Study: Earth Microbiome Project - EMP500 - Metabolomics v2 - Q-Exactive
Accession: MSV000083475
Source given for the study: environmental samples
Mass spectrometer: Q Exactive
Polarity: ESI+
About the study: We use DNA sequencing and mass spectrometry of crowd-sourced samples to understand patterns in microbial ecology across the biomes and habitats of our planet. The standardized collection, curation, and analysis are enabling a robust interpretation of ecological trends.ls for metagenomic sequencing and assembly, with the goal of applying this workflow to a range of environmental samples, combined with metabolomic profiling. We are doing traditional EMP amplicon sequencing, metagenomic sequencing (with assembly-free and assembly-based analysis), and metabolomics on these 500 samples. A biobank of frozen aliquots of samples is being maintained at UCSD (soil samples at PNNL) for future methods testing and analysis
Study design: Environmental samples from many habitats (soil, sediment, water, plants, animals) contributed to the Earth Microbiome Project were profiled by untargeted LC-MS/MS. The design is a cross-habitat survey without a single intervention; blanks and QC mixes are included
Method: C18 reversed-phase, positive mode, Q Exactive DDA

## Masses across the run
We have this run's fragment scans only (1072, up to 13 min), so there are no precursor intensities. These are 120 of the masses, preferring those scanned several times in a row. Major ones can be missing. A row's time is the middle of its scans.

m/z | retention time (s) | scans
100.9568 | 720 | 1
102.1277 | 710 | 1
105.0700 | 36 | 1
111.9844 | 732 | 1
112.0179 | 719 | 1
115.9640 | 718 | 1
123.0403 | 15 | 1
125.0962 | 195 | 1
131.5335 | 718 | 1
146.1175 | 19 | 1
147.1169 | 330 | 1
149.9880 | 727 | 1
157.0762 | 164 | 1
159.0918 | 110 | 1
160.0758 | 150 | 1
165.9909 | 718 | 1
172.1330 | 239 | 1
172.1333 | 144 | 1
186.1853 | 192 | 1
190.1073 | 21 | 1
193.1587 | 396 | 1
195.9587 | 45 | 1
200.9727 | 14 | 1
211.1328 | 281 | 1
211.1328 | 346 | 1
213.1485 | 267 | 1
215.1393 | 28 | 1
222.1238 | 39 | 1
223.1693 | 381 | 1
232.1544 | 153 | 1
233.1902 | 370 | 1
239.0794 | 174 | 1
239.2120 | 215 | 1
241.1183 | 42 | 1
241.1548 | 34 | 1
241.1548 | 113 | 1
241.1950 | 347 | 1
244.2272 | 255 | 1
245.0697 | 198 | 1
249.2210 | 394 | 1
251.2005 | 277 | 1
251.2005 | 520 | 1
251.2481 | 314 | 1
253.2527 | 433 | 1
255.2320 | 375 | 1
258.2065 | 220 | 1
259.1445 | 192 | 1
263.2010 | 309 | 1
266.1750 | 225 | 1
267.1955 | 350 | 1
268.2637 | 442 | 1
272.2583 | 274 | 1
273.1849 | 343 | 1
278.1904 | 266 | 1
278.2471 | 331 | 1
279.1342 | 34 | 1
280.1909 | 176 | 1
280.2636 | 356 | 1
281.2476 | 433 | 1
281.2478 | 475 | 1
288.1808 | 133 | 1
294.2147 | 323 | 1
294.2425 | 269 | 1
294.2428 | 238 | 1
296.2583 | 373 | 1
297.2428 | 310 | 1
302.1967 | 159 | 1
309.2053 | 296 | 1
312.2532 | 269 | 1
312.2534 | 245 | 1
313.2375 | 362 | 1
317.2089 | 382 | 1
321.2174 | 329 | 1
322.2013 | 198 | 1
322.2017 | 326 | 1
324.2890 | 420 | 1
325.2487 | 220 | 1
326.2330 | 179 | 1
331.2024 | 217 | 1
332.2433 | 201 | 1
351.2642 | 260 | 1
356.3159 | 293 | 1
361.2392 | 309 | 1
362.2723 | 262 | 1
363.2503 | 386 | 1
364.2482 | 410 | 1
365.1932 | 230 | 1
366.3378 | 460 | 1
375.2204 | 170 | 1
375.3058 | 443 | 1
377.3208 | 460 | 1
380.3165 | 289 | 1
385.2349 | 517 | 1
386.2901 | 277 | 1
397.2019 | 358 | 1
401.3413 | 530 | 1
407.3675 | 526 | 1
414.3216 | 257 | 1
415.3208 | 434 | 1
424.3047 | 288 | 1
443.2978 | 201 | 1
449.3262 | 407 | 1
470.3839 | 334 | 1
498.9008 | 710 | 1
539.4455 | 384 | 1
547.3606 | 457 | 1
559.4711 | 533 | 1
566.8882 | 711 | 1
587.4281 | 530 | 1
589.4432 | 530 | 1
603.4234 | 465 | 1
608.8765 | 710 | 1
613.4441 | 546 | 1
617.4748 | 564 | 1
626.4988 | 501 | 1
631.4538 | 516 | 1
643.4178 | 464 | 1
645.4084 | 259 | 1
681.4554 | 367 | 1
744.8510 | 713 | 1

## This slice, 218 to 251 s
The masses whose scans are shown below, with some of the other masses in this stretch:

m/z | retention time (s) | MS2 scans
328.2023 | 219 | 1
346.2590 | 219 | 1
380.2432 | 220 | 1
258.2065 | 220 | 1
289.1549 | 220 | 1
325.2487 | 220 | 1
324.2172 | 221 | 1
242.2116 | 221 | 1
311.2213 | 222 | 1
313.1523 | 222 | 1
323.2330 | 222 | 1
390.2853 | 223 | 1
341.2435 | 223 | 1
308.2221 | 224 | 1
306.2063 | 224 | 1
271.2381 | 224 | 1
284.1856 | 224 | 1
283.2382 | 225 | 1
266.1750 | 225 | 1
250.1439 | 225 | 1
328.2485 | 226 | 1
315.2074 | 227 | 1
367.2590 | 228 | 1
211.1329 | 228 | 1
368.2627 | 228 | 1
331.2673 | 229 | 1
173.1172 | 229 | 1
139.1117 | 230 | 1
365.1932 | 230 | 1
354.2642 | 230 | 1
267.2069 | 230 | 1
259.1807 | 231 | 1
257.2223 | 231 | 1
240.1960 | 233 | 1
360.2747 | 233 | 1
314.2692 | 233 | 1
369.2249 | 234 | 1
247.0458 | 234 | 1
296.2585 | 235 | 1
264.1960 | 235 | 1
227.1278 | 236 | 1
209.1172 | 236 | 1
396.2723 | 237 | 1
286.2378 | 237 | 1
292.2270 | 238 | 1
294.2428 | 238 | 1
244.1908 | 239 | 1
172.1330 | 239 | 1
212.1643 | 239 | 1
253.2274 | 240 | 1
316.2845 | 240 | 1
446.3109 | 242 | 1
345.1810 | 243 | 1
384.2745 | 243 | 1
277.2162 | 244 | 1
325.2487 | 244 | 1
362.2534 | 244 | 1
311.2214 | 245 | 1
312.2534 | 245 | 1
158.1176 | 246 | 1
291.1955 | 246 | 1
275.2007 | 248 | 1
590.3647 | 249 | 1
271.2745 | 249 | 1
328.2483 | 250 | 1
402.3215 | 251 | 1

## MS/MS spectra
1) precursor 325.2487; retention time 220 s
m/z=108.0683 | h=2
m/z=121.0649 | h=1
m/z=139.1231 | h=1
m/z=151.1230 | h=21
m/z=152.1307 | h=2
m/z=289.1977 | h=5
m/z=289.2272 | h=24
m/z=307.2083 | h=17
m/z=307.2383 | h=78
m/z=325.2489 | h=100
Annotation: The ion is C18H33N2O3+. Estimated probability 0.99.
Fragment ions:
325.2489: precursor
307.2383: C18H31N2O2+
289.2272: C18H29N2O+
151.1230: C9H15N2+

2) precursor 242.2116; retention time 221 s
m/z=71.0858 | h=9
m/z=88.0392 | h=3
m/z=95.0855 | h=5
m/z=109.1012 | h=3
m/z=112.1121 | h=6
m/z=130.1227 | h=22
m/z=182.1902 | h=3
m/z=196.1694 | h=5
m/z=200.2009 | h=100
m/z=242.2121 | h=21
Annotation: The ion is C14H28NO2+. Estimated probability 1.00.
Fragment ions:
242.2121: precursor
200.2009: C12H26NO+
196.1694: C12H22NO+
130.1227: C7H16NO+
112.1121: C7H14N+
95.0855: C7H11+
71.0858: C5H11+

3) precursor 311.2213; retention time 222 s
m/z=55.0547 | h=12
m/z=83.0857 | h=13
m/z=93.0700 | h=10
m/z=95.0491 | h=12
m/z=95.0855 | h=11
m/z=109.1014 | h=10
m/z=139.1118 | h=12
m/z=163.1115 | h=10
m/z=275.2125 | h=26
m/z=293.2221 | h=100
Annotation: Tentative composition C18H31O4+. This scan alone may not settle the call. Some main peaks are unassigned, so the spectrum may be mixed.

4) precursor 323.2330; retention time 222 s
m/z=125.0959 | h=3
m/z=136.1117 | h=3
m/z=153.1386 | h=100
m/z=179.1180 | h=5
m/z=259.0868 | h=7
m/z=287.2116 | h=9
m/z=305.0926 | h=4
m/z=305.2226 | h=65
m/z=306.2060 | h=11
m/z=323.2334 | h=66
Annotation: The ion is C18H31N2O3+. Estimated probability 0.95.
Fragment ions:
323.2334: precursor
306.2060: C18H28NO3+
305.2226: C18H29N2O2+
287.2116: C18H27N2O+
179.1180: C10H15N2O+
153.1386: C9H17N2+

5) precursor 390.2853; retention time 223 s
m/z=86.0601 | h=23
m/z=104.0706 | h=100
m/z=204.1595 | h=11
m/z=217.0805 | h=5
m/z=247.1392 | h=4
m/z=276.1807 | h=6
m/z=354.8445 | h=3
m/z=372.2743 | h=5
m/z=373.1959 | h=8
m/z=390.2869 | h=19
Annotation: Ion C20H40NO6+; neutral C20H39NO6, RDBE 2; structure open.
Fragment ions:
390.2869: precursor
372.2743: C20H38NO5+
276.1807: C13H26NO5+
204.1595: C10H22NO3+
104.0706: C4H10NO2+
86.0601: C4H8NO+

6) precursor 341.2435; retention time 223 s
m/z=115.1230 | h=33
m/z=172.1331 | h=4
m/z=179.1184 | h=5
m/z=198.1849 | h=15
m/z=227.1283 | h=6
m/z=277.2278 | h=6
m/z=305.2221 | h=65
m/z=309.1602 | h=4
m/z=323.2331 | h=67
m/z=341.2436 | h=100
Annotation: Ion C18H33N2O4+, likely [M+H]+ of C18H32N2O4; structure open. Estimated probability 0.82.
Fragment ions:
341.2436: precursor
323.2331: C18H31N2O3+
305.2221: C18H29N2O2+
277.2278: C17H29N2O+
227.1283: C12H19O4+
198.1849: C12H24NO+
179.1184: C10H15N2O+
172.1331: C9H18NO2+
115.1230: C6H15N2+

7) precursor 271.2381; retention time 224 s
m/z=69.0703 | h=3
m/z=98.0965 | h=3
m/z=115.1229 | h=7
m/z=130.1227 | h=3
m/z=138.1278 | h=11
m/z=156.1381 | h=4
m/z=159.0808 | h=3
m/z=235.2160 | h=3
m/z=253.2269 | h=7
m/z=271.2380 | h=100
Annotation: Ion C15H31N2O2+, likely [M+H]+ of C15H30N2O2; structure open. Estimated probability 0.70.
Fragment ions:
271.2380: precursor
253.2269: C15H29N2O+
235.2160: C15H27N2+
156.1381: C9H18NO+
138.1278: C9H16N+
130.1227: C7H16NO+
115.1229: C6H15N2+
98.0965: C6H12N+
69.0703: C5H9+

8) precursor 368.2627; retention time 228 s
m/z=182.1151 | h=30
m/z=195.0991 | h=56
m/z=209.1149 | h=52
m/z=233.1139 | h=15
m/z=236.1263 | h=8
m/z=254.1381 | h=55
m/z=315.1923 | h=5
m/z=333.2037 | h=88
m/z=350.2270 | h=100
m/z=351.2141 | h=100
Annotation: The ion is C20H35N2O4+. What was isolated is the M+1 isotope of that ion.

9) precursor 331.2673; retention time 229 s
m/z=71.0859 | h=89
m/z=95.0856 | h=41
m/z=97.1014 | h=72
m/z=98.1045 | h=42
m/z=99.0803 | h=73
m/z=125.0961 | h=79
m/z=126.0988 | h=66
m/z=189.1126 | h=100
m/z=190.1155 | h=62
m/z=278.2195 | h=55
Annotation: By mass alone: 125.0961 C8H13O+, 99.0803 C6H11O+, 97.1014 C7H13+, 95.0856 C7H11+, 71.0859 C5H11+.

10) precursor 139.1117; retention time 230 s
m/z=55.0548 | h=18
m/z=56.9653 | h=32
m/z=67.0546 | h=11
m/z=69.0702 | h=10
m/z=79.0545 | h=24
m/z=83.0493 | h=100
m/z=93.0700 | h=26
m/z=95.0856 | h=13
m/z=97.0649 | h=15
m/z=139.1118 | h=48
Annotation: Ion C9H15O+, likely [M+H]+ of C9H14O; structure open. Estimated probability 0.82.
Fragment ions:
139.1118: precursor
97.0649: C6H9O+
95.0856: C7H11+
93.0700: C7H9+
83.0493: C5H7O+
79.0545: C6H7+
69.0702: C5H9+
67.0546: C5H7+
55.0548: C4H7+
Candidates for C9H14O [M+H]+, with the chance of each:
2,4-Nonadienal, CCCCC=CC=CC=O: 42%
2-pentylfuran, CCCCCc1ccco1: 9%
none of these: 49%

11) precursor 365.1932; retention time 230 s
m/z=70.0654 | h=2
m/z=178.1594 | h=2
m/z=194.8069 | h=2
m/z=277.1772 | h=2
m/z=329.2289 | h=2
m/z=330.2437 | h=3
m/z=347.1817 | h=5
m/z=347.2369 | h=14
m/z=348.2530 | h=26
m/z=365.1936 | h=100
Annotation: Mass differences fit H2O to 347.1817. By mass alone: 70.0654 C4H8N+.

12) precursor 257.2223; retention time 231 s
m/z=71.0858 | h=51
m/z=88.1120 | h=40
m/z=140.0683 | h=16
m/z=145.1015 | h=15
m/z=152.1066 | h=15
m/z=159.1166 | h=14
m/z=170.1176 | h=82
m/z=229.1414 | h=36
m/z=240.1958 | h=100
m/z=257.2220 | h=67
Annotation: Tentative composition C14H29N2O2+. Estimated probability 0.84.
Fragment ions:
257.2220: precursor
240.1958: C14H26NO2+
170.1176: C9H16NO2+
88.1120: C5H14N+
71.0858: C5H11+

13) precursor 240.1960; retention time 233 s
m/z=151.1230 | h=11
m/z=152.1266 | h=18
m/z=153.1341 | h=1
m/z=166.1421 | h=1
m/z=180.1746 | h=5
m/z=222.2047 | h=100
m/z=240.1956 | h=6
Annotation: The ion is C14H26NO2+. Another ion of the same compound would help confirm this. Some main peaks are unassigned, so the spectrum may be mixed.

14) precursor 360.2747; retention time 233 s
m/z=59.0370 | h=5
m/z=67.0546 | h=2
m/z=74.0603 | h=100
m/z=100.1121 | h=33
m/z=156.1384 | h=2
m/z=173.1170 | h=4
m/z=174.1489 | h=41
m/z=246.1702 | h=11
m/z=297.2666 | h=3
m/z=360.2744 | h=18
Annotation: The ion is C19H38NO5+. This scan alone may not settle the call. Estimated probability 0.92.
Fragment ions:
360.2744: precursor
246.1702: C12H24NO4+
174.1489: C9H20NO2+
173.1170: C9H17O3+
100.1121: C6H14N+
74.0603: C3H8NO+

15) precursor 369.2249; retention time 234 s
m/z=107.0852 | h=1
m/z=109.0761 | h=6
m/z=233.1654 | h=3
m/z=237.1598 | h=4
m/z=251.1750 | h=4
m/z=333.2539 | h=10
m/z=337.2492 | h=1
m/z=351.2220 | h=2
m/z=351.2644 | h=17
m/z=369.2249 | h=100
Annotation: By mass alone: 109.0761 C6H9N2+, 107.0852 C8H11+.

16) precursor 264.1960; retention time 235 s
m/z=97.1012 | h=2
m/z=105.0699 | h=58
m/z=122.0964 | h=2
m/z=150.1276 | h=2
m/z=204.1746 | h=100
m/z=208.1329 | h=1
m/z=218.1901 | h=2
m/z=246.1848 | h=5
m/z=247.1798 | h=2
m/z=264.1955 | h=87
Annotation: The ion is C16H26NO2+. Estimated probability 1.00. Likely class: Fatty Acyls.
Fragment ions:
264.1955: precursor
246.1848: C16H24NO+
204.1746: C14H22N+
105.0699: C8H9+

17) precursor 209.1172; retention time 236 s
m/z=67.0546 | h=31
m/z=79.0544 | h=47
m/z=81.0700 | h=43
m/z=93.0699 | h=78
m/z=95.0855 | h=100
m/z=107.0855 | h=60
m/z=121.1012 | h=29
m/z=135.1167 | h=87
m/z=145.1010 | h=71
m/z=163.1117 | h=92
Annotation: The ion is C12H17O3+. Estimated probability 1.00.
Fragment ions:
163.1117: C11H15O+
145.1010: C11H13+
135.1167: C10H15+
107.0855: C8H11+
95.0855: C7H11+
93.0699: C7H9+
81.0700: C6H9+
79.0544: C6H7+
67.0546: C5H7+

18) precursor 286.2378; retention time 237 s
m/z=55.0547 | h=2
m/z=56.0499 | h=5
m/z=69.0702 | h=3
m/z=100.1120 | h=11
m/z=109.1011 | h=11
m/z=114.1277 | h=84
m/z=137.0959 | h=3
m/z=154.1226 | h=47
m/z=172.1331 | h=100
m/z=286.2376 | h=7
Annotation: Ion C16H32NO3+, likely [M+H]+ of C16H31NO3; structure open. Estimated probability 0.72.
Fragment ions:
286.2376: precursor
172.1331: C9H18NO2+
154.1226: C9H16NO+
114.1277: C7H16N+
109.1011: C8H13+
100.1120: C6H14N+
56.0499: C3H6N+

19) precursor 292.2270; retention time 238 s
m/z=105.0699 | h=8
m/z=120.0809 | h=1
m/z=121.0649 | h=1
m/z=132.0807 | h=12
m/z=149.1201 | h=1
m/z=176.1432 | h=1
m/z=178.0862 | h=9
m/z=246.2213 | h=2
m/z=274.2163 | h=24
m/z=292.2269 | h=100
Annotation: Ion C18H30NO2+, likely [M+H]+ of C18H29NO2; structure open. Estimated probability 0.94.
Fragment ions:
292.2269: precursor
274.2163: C18H28NO+
246.2213: C17H28N+
178.0862: C10H12NO2+
132.0807: C9H10N+
120.0809: C8H10N+
105.0699: C8H9+

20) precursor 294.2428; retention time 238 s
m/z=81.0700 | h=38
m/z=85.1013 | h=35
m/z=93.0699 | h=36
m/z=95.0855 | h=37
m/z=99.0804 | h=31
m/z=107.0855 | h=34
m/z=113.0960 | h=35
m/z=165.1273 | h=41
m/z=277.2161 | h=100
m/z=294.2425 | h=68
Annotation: The ion is C18H32NO2+. Estimated probability 1.00.
Fragment ions:
294.2425: precursor
277.2161: C18H29O2+
165.1273: C11H17O+
113.0960: C7H13O+
107.0855: C8H11+
99.0804: C6H11O+
95.0855: C7H11+
93.0699: C7H9+
85.1013: C6H13+
81.0700: C6H9+

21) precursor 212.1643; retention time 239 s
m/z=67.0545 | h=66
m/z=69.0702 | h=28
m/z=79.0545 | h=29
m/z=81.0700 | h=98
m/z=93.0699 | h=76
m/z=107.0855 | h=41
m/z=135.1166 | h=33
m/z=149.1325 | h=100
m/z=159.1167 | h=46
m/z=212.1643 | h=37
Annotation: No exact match. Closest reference: Dodecanedioic acid, O=C(O)CCCCCCCCCCC(=O)O ([M+H-H2O]+ 213.1485), shifted by -0.9840 (+HN -O). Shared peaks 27, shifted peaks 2. That gives C12H22NO2+. Reads as O replaced by NH (such as acid to amide). The scaffold is a hypothesis.
Fragment ions:
212.1643: precursor
159.1167: C12H15+
149.1325: C11H17+
135.1166: C10H15+
107.0855: C8H11+
93.0699: C7H9+
81.0700: C6H9+
79.0545: C6H7+
69.0702: C5H9+
67.0545: C5H7+

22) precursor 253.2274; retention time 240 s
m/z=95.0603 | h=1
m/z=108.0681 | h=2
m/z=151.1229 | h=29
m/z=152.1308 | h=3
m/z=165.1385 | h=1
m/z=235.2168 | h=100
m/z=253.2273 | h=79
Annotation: Ion C15H29N2O+, likely [M+H]+ of C15H28N2O; structure open. Estimated probability 0.96.
Fragment ions:
253.2273: precursor
235.2168: C15H27N2+
151.1229: C9H15N2+

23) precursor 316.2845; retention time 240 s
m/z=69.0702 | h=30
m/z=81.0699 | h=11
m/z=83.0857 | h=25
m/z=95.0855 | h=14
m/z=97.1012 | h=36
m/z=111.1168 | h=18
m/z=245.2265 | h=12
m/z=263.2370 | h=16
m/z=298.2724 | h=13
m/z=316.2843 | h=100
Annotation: The ion is C18H38NO3+. Estimated probability 1.00.
Fragment ions:
316.2843: precursor
263.2370: C18H31O+
245.2265: C18H29+
111.1168: C8H15+
97.1012: C7H13+
95.0855: C7H11+
83.0857: C6H11+
81.0699: C6H9+
69.0702: C5H9+

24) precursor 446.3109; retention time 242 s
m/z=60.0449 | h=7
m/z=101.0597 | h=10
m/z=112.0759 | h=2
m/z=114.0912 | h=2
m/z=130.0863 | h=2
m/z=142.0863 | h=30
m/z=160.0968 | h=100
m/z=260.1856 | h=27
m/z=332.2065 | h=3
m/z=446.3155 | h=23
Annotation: Tentative composition C23H44NO7+. Estimated probability 0.50.
Fragment ions:
446.3155: precursor
260.1856: C13H26NO4+
160.0968: C7H14NO3+
142.0863: C7H12NO2+
101.0597: C5H9O2+
60.0449: C2H6NO+
Candidates for C23H43NO7 [M+H]+, with the chance of each:
CCC1CCC(C)C(OC2C(C)CC(C)C(OC3OCC(C)(O)C(NC)C3O)C2O)O1: 19%
none of these: 81%

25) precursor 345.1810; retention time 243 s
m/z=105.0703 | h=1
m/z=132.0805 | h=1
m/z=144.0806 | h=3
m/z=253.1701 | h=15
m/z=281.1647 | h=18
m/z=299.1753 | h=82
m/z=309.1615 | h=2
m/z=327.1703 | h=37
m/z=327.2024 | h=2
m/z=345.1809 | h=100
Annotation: Ion C19H25N2O4+, likely [M+H]+ of C19H24N2O4; structure open. Estimated probability 0.77.
Fragment ions:
345.1809: precursor
327.1703: C19H23N2O3+
299.1753: C18H23N2O2+
281.1647: C18H21N2O+
253.1701: C17H21N2+
144.0806: C10H10N+

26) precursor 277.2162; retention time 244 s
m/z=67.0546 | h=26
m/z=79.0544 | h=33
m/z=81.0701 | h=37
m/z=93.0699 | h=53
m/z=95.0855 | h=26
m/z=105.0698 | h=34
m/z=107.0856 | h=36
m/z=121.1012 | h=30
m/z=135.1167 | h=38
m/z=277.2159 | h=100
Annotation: The ion is C18H29O2+. Estimated probability 1.00.
Fragment ions:
277.2159: precursor
135.1167: C10H15+
107.0856: C8H11+
105.0698: C8H9+
95.0855: C7H11+
93.0699: C7H9+
81.0701: C6H9+
79.0544: C6H7+
67.0546: C5H7+

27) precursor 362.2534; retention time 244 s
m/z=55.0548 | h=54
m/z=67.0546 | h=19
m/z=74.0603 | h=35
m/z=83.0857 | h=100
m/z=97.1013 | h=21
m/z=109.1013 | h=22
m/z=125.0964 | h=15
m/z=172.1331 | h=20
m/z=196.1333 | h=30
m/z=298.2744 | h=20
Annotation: Tentative composition C18H36NO6+. This scan alone may not settle the call. Estimated probability 0.70.
Fragment ions:
196.1333: C11H18NO2+
172.1331: C9H18NO2+
125.0964: C8H13O+
109.1013: C8H13+
97.1013: C7H13+
83.0857: C6H11+
74.0603: C3H8NO+
67.0546: C5H7+
55.0548: C4H7+

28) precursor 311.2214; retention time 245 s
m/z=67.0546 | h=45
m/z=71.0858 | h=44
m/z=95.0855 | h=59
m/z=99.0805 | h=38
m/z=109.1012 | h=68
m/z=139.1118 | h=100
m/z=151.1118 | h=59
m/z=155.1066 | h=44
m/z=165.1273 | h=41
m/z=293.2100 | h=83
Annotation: The ion is C18H31O4+. Estimated probability 1.00.
Fragment ions:
165.1273: C11H17O+
155.1066: C9H15O2+
151.1118: C10H15O+
139.1118: C9H15O+
109.1012: C8H13+
99.0805: C6H11O+
95.0855: C7H11+
71.0858: C5H11+
67.0546: C5H7+

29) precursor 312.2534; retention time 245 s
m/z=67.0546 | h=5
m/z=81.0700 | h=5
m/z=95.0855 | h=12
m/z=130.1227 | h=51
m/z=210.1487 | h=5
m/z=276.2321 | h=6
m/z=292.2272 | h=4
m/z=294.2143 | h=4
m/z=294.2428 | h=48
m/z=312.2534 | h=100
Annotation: The ion is C18H34NO3+. Estimated probability 0.98.
Fragment ions:
312.2534: precursor
294.2428: C18H32NO2+
276.2321: C18H30NO+
210.1487: C12H20NO2+
130.1227: C7H16NO+
95.0855: C7H11+
81.0700: C6H9+
67.0546: C5H7+

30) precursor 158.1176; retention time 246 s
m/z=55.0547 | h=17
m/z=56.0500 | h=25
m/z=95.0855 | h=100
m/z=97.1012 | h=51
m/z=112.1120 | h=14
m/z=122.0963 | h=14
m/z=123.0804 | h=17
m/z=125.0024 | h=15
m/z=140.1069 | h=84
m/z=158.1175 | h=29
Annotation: Ion C8H16NO2+, likely [M+H]+ of C8H15NO2; structure open. Estimated probability 0.85.
Fragment ions:
158.1175: precursor
140.1069: C8H14NO+
123.0804: C8H11O+
122.0963: C8H12N+
112.1120: C7H14N+
97.1012: C7H13+
95.0855: C7H11+
56.0500: C3H6N+
55.0547: C4H7+

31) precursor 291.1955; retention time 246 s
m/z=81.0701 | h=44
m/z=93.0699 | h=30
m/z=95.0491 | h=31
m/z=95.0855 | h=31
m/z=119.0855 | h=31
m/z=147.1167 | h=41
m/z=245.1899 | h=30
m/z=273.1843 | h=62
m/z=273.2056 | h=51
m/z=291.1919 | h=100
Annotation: Mass differences fit H2O to 273.1843, CH2O2 to 245.1899. By mass alone: 147.1167 C11H15+, 119.0855 C9H11+, 95.0855 C7H11+, 95.0491 C6H7O+, 93.0699 C7H9+, 81.0701 C6H9+.

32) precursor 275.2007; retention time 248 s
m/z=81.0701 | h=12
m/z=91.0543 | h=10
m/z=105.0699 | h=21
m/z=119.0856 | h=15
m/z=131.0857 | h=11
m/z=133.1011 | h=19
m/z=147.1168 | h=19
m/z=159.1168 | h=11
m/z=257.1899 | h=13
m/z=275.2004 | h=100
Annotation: The ion is C18H27O2+. Estimated probability 1.00.
Fragment ions:
275.2004: precursor
257.1899: C18H25O+
159.1168: C12H15+
147.1168: C11H15+
133.1011: C10H13+
131.0857: C10H11+
119.0856: C9H11+
105.0699: C8H9+
91.0543: C7H7+
81.0701: C6H9+

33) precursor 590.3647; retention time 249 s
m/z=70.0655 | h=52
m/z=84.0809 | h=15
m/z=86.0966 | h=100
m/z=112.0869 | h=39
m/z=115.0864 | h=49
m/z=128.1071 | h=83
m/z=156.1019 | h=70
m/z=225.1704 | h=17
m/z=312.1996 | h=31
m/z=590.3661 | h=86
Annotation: By mass alone: 156.1019 C8H14NO2+, 128.1071 C7H14NO+, 115.0864 C5H11N2O+, 112.0869 C5H10N3+, 86.0966 C5H12N+, 84.0809 C5H10N+, 70.0655 C4H8N+. Possible markers: 86.0966 (leucine or isoleucine immonium), 70.0655 (proline immonium).

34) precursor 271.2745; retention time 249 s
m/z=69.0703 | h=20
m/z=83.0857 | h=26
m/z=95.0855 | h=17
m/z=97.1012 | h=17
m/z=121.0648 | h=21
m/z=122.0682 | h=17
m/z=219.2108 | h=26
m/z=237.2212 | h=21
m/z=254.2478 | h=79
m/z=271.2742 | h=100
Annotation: Ion C16H35N2O+, likely [M+H]+ of C16H34N2O; structure open. Estimated probability 0.84. Likely class: Fatty Acyls.
Fragment ions:
271.2742: precursor
254.2478: C16H32NO+
97.1012: C7H13+
95.0855: C7H11+
83.0857: C6H11+
69.0703: C5H9+
Candidates for C16H34N2O [M+H]+, with the chance of each:
16-aminohexadecanamide, NCCCCCCCCCCCCCCCC(N)=O: 15%
none of these: 85%

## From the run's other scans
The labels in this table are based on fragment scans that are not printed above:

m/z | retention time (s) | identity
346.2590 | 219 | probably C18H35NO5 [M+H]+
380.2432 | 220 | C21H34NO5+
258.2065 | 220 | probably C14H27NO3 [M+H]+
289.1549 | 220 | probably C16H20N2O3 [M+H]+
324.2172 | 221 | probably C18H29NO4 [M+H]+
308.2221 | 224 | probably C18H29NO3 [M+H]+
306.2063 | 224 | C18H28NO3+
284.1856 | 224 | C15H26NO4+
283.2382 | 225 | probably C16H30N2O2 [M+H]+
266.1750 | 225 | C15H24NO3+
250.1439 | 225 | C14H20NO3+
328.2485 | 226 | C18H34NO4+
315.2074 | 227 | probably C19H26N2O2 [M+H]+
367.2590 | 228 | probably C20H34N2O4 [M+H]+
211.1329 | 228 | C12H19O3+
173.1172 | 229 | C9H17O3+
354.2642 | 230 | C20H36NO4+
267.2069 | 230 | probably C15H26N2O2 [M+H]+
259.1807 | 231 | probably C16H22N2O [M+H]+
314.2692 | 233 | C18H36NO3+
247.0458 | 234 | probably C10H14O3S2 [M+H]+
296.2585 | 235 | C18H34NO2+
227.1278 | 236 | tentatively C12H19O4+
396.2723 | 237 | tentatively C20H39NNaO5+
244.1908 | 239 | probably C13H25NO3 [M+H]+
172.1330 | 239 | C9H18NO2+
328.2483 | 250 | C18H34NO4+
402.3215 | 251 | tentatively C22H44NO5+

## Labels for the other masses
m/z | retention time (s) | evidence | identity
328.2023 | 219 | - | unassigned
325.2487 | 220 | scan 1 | C18H33N2O3+
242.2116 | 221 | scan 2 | C14H28NO2+
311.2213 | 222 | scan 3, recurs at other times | tentatively C18H31O4+ (the spectrum may be mixed) (perhaps background, or a peak's tail)
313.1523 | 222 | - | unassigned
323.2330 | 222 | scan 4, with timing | probably [M+H-H2O]+ of the molecule that gives 341.2435 (C18H32N2O4)
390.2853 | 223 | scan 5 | C20H40NO6+
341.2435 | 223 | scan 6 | probably C18H32N2O4 [M+H]+
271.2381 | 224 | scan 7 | probably C15H30N2O2 [M+H]+
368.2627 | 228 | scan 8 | perhaps an isotope peak of C20H35N2O4+
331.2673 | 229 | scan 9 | unassigned
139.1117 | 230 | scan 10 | probably C9H14O [M+H]+
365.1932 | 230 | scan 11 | unassigned
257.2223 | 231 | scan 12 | tentatively C14H29N2O2+
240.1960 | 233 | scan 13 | probably C14H26NO2+ (the spectrum may be mixed)
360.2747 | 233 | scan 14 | probably C19H38NO5+
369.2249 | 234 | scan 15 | unassigned
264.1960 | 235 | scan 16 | C16H26NO2+
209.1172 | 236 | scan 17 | C12H17O3+
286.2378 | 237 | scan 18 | probably C16H31NO3 [M+H]+
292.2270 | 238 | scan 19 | probably C18H29NO2 [M+H]+
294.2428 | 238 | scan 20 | C18H32NO2+
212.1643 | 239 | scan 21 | C12H22NO2+
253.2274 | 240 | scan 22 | probably C15H28N2O [M+H]+
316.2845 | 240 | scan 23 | C18H38NO3+
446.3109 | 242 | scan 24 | tentatively C23H44NO7+
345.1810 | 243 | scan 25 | probably C19H24N2O4 [M+H]+
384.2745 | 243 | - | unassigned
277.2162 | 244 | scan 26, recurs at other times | C18H29O2+ (perhaps background, or a peak's tail)
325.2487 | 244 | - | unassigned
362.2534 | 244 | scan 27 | tentatively C18H36NO6+
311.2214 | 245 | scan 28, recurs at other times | C18H31O4+ (perhaps background, or a peak's tail)
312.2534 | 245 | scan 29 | C18H34NO3+
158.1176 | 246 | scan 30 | probably C8H15NO2 [M+H]+
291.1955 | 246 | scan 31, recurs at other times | unassigned (perhaps background, or a peak's tail)
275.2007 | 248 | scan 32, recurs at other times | C18H27O2+ (perhaps background, or a peak's tail)
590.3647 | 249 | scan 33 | unassigned
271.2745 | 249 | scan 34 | probably C16H34N2O [M+H]+

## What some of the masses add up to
- At 223 s, 2 masses probably come from one molecule, C18H32N2O4: 341.2435 [M+H]+ and 323.2330 [M+H-H2O]+.